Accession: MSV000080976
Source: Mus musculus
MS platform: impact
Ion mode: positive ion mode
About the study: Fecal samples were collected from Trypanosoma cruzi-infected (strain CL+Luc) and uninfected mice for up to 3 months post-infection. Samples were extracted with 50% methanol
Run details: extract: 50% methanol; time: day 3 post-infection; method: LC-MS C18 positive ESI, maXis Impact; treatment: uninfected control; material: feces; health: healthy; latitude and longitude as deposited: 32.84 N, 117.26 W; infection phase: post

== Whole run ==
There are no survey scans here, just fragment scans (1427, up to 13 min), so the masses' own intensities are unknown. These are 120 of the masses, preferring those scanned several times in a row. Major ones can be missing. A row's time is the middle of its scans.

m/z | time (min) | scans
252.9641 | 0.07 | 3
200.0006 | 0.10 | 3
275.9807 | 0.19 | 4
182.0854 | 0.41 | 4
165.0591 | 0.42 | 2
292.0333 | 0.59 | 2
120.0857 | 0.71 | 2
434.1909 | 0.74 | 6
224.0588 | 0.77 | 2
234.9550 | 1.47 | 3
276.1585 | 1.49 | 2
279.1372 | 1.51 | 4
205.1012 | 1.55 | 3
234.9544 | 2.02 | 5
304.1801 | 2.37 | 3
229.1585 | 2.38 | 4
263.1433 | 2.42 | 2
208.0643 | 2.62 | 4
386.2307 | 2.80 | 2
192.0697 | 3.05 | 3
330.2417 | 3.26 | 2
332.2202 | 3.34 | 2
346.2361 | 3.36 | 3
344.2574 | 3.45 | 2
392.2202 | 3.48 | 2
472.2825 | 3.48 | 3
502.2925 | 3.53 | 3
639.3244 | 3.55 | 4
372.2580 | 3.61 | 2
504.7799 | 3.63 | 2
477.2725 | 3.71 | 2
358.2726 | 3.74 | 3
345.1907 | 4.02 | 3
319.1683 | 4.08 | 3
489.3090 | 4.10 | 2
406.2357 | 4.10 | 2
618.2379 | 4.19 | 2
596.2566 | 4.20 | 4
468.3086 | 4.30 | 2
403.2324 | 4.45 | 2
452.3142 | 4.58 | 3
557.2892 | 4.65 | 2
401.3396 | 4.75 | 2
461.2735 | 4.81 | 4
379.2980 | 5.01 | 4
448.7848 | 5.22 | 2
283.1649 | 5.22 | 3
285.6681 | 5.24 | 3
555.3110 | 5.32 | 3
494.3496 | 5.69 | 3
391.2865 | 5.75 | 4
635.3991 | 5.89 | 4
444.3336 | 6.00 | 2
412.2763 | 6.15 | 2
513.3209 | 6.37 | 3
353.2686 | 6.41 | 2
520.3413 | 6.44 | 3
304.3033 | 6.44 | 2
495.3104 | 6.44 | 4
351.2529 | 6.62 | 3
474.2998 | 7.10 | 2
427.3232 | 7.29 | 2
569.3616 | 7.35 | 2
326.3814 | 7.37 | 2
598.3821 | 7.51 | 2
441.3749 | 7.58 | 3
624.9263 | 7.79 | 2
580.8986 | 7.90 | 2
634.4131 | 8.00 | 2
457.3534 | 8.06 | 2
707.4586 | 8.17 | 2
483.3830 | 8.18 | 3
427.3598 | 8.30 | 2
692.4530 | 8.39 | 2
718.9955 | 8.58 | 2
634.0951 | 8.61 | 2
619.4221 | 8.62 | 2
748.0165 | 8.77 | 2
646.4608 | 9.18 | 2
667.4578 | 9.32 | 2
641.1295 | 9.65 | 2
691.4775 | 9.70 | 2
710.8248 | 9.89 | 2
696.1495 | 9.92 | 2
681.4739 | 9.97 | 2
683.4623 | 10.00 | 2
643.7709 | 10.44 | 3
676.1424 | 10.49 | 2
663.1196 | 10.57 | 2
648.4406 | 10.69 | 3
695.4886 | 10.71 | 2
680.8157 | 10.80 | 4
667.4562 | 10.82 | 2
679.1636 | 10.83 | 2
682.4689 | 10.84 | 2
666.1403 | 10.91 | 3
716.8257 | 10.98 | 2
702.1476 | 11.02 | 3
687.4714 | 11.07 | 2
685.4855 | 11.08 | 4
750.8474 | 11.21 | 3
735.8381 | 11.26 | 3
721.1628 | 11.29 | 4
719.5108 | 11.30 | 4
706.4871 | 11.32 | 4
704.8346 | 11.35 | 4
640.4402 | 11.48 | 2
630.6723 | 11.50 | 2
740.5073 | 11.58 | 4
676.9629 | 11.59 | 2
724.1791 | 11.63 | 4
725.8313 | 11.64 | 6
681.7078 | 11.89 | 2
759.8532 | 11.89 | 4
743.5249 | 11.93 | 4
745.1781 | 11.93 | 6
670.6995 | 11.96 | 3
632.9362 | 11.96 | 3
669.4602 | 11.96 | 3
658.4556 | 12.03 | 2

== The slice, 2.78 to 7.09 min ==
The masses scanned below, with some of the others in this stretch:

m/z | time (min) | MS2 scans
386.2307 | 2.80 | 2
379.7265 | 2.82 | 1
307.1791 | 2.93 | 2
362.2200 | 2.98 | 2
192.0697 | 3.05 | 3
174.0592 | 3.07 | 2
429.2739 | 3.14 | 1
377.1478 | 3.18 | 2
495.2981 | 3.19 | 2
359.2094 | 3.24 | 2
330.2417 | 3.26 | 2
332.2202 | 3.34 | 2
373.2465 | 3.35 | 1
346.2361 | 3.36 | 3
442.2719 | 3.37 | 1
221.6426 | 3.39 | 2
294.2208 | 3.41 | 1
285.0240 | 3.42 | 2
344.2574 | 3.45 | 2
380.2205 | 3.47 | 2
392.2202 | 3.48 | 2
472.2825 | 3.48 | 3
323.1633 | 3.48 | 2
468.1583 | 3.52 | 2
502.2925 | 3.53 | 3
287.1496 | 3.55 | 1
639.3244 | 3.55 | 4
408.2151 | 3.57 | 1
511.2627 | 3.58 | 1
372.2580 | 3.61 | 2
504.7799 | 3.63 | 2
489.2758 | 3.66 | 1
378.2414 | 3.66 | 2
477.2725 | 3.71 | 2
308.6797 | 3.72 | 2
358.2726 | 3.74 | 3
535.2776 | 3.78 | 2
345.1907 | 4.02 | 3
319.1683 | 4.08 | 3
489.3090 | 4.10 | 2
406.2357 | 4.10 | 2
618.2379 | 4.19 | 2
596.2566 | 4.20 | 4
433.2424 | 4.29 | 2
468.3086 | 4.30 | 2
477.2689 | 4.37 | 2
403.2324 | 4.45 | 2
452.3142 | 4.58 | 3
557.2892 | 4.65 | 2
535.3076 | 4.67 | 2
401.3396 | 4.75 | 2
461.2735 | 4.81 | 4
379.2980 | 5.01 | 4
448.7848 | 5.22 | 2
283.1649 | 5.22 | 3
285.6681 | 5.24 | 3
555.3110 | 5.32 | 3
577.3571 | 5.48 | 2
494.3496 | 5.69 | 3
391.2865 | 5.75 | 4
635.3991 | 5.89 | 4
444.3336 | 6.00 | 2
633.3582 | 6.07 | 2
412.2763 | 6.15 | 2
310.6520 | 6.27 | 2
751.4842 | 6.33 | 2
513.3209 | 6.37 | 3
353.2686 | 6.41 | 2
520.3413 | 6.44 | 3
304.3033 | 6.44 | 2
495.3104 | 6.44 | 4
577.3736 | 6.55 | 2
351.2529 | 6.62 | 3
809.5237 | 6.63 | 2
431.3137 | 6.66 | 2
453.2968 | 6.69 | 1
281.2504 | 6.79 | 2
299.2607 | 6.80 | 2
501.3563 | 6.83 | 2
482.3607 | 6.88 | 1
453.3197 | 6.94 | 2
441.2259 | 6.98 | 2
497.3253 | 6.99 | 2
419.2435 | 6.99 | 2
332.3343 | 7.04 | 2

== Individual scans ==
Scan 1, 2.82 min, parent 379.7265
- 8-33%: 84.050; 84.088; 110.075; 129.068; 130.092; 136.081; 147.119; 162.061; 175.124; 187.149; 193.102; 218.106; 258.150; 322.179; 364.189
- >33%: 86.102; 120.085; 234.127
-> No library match. No formula scored well.

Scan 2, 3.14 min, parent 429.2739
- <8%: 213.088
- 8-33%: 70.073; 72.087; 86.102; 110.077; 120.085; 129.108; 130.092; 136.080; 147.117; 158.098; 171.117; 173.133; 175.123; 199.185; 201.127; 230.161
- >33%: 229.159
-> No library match. No formula scored well. By mass alone: 158.098 C11H12N+.

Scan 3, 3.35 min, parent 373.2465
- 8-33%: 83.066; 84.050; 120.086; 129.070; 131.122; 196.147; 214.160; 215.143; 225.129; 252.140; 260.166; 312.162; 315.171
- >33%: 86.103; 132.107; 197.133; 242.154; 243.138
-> C17H33N4O5+; most likely C17H32N4O5 as [M+H]+. No structure assigned. Confidence 0.88.
Fragment ions: m/z 129.070 C10H9+ | m/z 197.133 C15H17+ | m/z 214.160 C15H20N+ | m/z 215.143 C15H19O+ | m/z 260.166 C16H22NO2+ | m/z 315.171 C13H23N4O5+ loss of C4H10

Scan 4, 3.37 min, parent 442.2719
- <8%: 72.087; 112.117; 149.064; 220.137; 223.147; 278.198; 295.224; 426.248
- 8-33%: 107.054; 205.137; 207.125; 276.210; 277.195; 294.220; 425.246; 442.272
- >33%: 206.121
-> Best ion formula, uncertain: C25H36N3O4+. This scan alone may not settle the call. Much of the strong signal is not assigned to this ion.

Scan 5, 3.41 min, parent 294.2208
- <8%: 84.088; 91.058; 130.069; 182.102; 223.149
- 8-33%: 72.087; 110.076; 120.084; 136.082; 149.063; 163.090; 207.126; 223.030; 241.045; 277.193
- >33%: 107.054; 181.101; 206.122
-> Best ion formula, uncertain: C16H28N3O2+. Much of the strong signal is not assigned to this ion.

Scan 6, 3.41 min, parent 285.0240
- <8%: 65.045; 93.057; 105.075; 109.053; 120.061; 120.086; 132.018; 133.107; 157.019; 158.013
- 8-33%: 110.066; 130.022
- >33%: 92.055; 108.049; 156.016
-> Best ion formula, uncertain: C10H10ClN4O2S+. This scan alone may not settle the call. Much of the strong signal is not assigned to this ion.

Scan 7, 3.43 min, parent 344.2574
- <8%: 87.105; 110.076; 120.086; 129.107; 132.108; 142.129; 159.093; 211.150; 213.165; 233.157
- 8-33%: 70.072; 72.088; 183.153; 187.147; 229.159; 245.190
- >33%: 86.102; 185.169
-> C17H34N3O4+; most likely C17H33N3O4 as [M+H]+. No structure assigned. Much of the strong signal is not assigned to this ion.

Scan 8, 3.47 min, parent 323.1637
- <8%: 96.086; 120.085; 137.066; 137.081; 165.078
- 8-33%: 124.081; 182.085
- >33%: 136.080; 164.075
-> Composition C16H23N2O5+; not identified further. This scan alone may not settle the call. Much of the strong signal is not assigned to this ion.

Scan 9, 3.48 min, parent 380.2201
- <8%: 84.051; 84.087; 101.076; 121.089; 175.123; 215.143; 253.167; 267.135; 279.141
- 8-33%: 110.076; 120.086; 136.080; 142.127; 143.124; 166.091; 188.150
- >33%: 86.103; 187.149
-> C19H30N3O5+; most likely C19H29N3O5 as [M+H]+. No structure assigned.

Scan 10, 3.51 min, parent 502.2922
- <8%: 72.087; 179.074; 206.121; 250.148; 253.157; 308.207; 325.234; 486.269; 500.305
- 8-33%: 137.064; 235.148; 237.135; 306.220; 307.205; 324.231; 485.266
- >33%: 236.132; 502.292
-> Best ion formula, uncertain: C27H40N3O6+. Confidence 0.60.
Structure candidates for C27H39N3O6 [M+H]+, most likely first: COc1cc(CCC(=O)NCCCN(CCCCN)C(=O)CCc2ccc(O)c(OC)c2)ccc1O (in silico) 9% | COc1cc(CCC(=O)NCCCCNCCCNC(=O)CCc2ccc(O)c(OC)c2)ccc1O (in silico) 4% | other 87%
Fragment ions: m/z 253.157 C13H21N2O3+ | m/z 306.220 C17H28N3O2+ loss of C10H12O4 | m/z 485.266 C27H37N2O6+ loss of NH3 | m/z 502.292 C27H40N3O6+ precursor

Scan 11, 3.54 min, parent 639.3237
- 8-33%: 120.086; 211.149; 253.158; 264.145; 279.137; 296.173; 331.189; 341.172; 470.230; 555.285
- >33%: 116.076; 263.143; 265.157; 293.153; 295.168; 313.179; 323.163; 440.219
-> Best ion formula, uncertain: C30H47N4O11+. Confidence 0.64.
Structure candidates for C30H46N4O11 [M+H]+, most likely first: CC(C)CC(NC(=O)C(NCC(=O)C(O)C(O)C(O)CO)C(C)O)C(=O)NC(Cc1ccccc1)C(=O)N1CCCC1C(=O)O (in silico) 14% | other 86%
Fragment ions: m/z 211.149 C16H19+ | m/z 253.158 C13H21N2O3+ | m/z 265.157 C14H21N2O3+ | m/z 279.137 C14H19N2O4+ | m/z 295.168 C15H23N2O4+ | m/z 323.163 C16H23N2O5+ | m/z 331.189 C15H27N2O6+ | m/z 341.172 C16H25N2O6+

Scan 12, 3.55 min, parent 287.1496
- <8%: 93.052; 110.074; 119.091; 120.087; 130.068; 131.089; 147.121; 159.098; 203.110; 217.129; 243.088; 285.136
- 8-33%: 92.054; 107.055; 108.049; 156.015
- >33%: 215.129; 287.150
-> C12H24NaO6+; most likely C12H24O6 as [M+Na]+. No structure assigned. Confidence 0.83. Likely class: Carboxylic acids and derivatives. This scan alone may not settle the call.
Structure candidates for C12H24O6 [M+Na]+, most likely first: 3-[2-[2-(2-propoxyethoxy)ethoxy]ethoxy]propanoic acid, CCCOCCOCCOCCOCCC(=O)O 39% | other 61%
Fragment ions: m/z 215.129 C11H19O4+ | m/z 243.088 C9H16NaO6+ loss of C3H8 | m/z 287.150 C12H24NaO6+ precursor

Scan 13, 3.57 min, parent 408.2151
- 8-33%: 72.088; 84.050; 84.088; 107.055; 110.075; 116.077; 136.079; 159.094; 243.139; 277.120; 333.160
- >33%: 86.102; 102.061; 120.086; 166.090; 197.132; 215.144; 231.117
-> C20H30N3O6+; most likely C20H29N3O6 as [M+H]+. No structure assigned.

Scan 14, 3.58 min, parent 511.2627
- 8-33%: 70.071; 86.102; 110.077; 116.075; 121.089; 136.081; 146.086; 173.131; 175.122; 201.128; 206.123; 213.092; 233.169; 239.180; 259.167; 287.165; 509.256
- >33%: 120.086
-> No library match. No formula scored well.

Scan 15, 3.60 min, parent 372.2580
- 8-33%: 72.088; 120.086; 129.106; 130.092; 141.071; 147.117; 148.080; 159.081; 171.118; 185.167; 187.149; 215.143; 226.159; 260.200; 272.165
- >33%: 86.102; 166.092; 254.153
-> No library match. No formula scored well.

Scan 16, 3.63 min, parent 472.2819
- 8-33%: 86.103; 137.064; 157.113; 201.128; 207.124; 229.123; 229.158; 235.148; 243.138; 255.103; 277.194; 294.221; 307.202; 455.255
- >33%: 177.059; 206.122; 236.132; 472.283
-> Best ion formula, uncertain: C26H38N3O5+. This scan alone may not settle the call. Confidence 0.64.
Fragment ions: m/z 201.128 C14H17O+ | m/z 229.123 C15H17O2+ | m/z 229.158 C11H21N2O3+ | m/z 255.103 C16H15O3+ | m/z 294.221 C16H28N3O2+ loss of C10H10O3 | m/z 307.202 C17H27N2O3+ loss of C9H11NO2 | m/z 455.255 C26H35N2O5+ loss of NH3 | m/z 472.283 C26H38N3O5+ precursor

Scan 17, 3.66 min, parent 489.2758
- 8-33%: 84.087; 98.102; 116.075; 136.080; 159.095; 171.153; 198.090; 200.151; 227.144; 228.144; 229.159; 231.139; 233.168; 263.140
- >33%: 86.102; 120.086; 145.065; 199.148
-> Best ion formula, uncertain: C25H37N4O6+. Confidence 0.64.
Fragment ions: m/z 145.065 C10H9O+ | m/z 199.148 C15H19+ | m/z 227.144 C16H19O+ | m/z 231.139 C15H19O2+ | m/z 233.168 C14H21N2O+ | m/z 263.140 C14H19N2O3+

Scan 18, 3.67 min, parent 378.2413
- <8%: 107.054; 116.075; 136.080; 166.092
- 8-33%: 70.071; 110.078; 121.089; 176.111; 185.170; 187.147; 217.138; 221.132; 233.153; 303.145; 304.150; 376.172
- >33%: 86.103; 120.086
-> Best ion formula, uncertain: C20H32N3O4+. Much of the strong signal is not assigned to this ion.

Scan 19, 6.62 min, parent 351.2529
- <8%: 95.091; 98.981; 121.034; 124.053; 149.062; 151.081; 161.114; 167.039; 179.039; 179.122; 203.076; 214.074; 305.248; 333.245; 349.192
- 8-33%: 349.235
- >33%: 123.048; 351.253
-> Composition C19H36NaO4+; not identified further. Another ion of the same compound would help confirm this.

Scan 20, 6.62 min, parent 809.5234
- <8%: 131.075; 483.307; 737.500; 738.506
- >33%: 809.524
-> Best ion formula, uncertain: C39H78NaO15+. Another ion of the same compound would help confirm this. Confidence 0.72.
Fragment ions: m/z 737.500 C36H74NaO13+ loss of C3H4O2 | m/z 809.524 C39H78NaO15+ precursor

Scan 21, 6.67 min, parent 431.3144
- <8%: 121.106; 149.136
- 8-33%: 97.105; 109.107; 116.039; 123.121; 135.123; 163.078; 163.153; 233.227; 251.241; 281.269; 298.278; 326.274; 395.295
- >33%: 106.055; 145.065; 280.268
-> C22H43N2O6+; most likely C22H42N2O6 as [M+H]+. No structure assigned. Confidence 0.88. Likely class: Carboxylic acids and derivatives. This scan alone may not settle the call.
Structure candidates for C22H42N2O6 [M+H]+, most likely first: N-3-hydroxy-13-methyl-hexadecanoyl glycyl-serine, CC(C)CCCCCCCCCCCC(O)CC(=O)NCC(=O)NC(CO)C(=O)O 24% | CCCC(C)CCCCCCCCCC(O)CC(=O)NCC(=O)NC(CO)C(=O)O 3% | other 73%
Fragment ions: m/z 145.065 C10H9O+ | m/z 163.078 C10H11O2+ | m/z 233.227 C17H29+ loss of C5H14N2O6 | m/z 251.241 C17H31O+ loss of C5H12N2O5 | m/z 280.268 C18H34NO+ loss of C4H9NO5 | m/z 298.278 C18H36NO2+ loss of C4H7NO4 | m/z 326.274 C19H36NO3+ loss of C3H7NO3 | m/z 395.295 C22H39N2O4+ loss of 2 H2O

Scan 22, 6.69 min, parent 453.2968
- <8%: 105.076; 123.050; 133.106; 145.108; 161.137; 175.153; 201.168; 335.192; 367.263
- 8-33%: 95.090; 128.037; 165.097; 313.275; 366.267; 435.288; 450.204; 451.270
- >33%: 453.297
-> Elutes with scan 21, and the two masses fit one molecule, C22H42N2O6, as [M+H]+ there and [M+Na]+ here. So this ion is probably C22H42N2NaO6+.

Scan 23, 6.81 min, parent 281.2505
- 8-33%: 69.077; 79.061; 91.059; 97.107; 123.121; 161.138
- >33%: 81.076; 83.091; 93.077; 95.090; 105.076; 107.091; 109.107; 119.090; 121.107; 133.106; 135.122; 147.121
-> Composition C18H33O2+; not identified further. Much of the strong signal is not assigned to this ion.

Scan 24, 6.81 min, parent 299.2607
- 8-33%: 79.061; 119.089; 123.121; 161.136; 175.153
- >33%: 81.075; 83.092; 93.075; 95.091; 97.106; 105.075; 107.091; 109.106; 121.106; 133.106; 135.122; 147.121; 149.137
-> Composition C18H35O3+; not identified further. This scan alone may not settle the call. Much of the strong signal is not assigned to this ion.

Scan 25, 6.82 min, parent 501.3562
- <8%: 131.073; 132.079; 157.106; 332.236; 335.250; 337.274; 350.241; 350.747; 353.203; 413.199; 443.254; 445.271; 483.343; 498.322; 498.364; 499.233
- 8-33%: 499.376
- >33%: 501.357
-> Best ion formula, uncertain: C29H50NaO5+. Another ion of the same compound would help confirm this.

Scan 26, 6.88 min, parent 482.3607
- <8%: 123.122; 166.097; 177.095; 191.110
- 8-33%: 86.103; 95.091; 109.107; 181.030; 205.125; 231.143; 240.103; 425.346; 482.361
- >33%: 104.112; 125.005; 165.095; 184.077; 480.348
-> Best ion formula, uncertain: C24H53NO6P+. This scan alone may not settle the call.

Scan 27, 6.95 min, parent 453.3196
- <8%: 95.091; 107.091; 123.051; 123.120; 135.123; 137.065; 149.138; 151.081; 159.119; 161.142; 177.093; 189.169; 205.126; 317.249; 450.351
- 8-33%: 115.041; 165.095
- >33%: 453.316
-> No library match. No formula scored well. By mass alone: 161.142 C6H17N4O+, 159.119 C12H15+.

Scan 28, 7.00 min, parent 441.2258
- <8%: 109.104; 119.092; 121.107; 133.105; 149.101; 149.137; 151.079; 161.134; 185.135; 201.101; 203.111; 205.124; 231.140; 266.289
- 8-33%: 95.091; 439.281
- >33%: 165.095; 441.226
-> Composition C24H34NaO6+; not identified further. This scan alone may not settle the call.

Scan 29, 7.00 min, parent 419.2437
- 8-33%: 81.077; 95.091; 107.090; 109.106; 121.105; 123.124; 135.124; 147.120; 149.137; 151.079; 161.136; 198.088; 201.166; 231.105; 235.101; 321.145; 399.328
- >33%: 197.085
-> Best ion formula, uncertain: C24H35O6+. This scan alone may not settle the call. Much of the strong signal is not assigned to this ion.

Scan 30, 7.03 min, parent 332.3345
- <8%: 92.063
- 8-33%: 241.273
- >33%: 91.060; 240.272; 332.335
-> Likely Benzyl-dimethyl-tetradecylammonium, CCCCCCCCCCCCCC[N+](C)(C)Cc1ccccc1 or a close isomer (C23H42N, [M]+). Confidence 0.81. Likely class: Benzene and substituted derivatives. This scan alone may not settle the call.
Fragment ions: m/z 240.272 C16H34N+ loss of C7H8 | m/z 332.335 C23H42N+ precursor

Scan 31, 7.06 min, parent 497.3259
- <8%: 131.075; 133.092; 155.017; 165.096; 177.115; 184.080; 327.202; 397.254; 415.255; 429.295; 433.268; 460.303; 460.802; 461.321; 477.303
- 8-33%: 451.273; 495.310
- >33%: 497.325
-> Best ion formula, uncertain: C29H46NaO5+. This scan alone may not settle the call.

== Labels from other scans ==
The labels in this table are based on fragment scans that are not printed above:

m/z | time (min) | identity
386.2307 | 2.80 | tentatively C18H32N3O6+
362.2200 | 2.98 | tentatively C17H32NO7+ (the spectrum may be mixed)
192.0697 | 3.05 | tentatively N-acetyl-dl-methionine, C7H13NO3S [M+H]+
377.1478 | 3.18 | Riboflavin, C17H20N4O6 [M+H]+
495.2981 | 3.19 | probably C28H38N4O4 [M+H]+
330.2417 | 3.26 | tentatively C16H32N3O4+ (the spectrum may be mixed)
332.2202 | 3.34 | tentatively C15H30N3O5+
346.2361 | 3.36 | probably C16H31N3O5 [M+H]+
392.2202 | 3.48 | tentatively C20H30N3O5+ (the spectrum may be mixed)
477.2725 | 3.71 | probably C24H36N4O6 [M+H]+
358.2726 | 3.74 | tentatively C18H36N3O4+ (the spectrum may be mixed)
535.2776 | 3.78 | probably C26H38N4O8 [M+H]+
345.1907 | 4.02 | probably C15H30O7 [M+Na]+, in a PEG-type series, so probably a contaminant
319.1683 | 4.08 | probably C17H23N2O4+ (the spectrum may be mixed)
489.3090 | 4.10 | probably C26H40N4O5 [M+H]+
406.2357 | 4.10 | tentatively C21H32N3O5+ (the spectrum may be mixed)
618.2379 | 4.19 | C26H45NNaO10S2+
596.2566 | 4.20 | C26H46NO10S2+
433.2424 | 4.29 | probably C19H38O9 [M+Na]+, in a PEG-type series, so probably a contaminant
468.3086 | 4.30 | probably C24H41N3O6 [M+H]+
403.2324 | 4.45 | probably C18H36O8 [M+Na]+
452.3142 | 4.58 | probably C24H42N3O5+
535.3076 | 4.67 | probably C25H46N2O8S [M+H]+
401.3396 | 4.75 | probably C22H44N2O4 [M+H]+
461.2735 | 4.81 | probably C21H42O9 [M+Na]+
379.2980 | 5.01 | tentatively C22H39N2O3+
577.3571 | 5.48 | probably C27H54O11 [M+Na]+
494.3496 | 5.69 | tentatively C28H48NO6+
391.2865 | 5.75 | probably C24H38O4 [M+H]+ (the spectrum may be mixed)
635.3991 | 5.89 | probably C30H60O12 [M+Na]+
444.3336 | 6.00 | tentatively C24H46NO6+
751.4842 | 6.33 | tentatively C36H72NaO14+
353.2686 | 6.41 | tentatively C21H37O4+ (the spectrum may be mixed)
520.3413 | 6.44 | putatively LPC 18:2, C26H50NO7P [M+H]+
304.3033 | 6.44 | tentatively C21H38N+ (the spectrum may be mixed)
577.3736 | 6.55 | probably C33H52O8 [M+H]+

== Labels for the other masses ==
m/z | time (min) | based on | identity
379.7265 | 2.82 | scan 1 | unassigned
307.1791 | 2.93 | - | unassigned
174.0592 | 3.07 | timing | probably [M+H-H2O]+ of the molecule that gives 192.0697 (tentatively N-acetyl-dl-methionine)
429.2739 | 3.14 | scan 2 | unassigned
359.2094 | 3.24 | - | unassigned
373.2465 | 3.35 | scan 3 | probably C17H32N4O5 [M+H]+
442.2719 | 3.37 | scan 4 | tentatively C25H36N3O4+ (the spectrum may be mixed)
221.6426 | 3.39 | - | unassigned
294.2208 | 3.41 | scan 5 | tentatively C16H28N3O2+ (the spectrum may be mixed)
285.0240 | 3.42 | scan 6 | tentatively C10H10ClN4O2S+ (the spectrum may be mixed)
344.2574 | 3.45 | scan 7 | probably C17H33N3O4 [M+H]+ (the spectrum may be mixed)
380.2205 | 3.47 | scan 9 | probably C19H29N3O5 [M+H]+
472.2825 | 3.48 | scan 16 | tentatively C26H38N3O5+
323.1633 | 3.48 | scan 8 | probably C16H23N2O5+ (the spectrum may be mixed)
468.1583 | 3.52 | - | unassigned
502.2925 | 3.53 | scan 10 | tentatively C27H40N3O6+
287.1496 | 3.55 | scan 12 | probably C12H24O6 [M+Na]+
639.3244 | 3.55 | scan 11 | tentatively C30H47N4O11+
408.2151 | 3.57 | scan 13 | probably C20H29N3O6 [M+H]+
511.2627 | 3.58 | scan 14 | unassigned
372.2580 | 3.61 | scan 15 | unassigned
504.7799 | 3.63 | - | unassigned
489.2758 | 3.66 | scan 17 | tentatively C25H37N4O6+
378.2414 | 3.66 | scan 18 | tentatively C20H32N3O4+ (the spectrum may be mixed)
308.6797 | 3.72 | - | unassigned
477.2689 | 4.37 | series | probably a PEG-type polymer or detergent, one of a series with steps of C2H4O
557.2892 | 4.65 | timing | probably [M+Na]+ of the molecule that gives 535.3076 (C25H46N2O8S)
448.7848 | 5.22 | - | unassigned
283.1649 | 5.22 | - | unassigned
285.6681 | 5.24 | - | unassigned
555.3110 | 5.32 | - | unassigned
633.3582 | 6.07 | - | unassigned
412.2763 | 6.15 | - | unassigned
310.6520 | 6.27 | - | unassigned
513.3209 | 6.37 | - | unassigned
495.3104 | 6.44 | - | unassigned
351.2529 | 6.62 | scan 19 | probably C19H36NaO4+
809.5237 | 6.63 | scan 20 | tentatively C39H78NaO15+
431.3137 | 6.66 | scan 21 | probably C22H42N2O6 [M+H]+
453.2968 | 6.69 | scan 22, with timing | probably [M+Na]+ of the molecule that gives 431.3137 (C22H42N2O6)
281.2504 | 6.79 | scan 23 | probably C18H33O2+ (the spectrum may be mixed)
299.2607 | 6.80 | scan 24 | probably C18H35O3+ (the spectrum may be mixed)
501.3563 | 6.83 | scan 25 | tentatively C29H50NaO5+
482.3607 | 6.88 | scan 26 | tentatively C24H53NO6P+
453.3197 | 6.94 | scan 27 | unassigned
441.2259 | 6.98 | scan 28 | probably C24H34NaO6+
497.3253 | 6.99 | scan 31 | tentatively C29H46NaO5+
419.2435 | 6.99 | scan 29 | tentatively C24H35O6+ (the spectrum may be mixed)
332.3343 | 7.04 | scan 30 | likely Benzyl-dimethyl-tetradecylammonium or an isomer, C23H42N [M]+, usually a lab contaminant

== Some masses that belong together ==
- At 3.05 min, 2 masses probably come from one molecule, tentatively N-acetyl-dl-methionine (C7H13NO3S): 192.0697 [M+H]+ and 174.0592 [M+H-H2O]+.
- At 4.67 min, 2 masses probably come from one molecule, C25H46N2O8S: 535.3076 [M+H]+ and 557.2892 [M+Na]+.
- At 6.66 min, 2 masses probably come from one molecule, C22H42N2O6: 431.3137 [M+H]+ and 453.2968 [M+Na]+.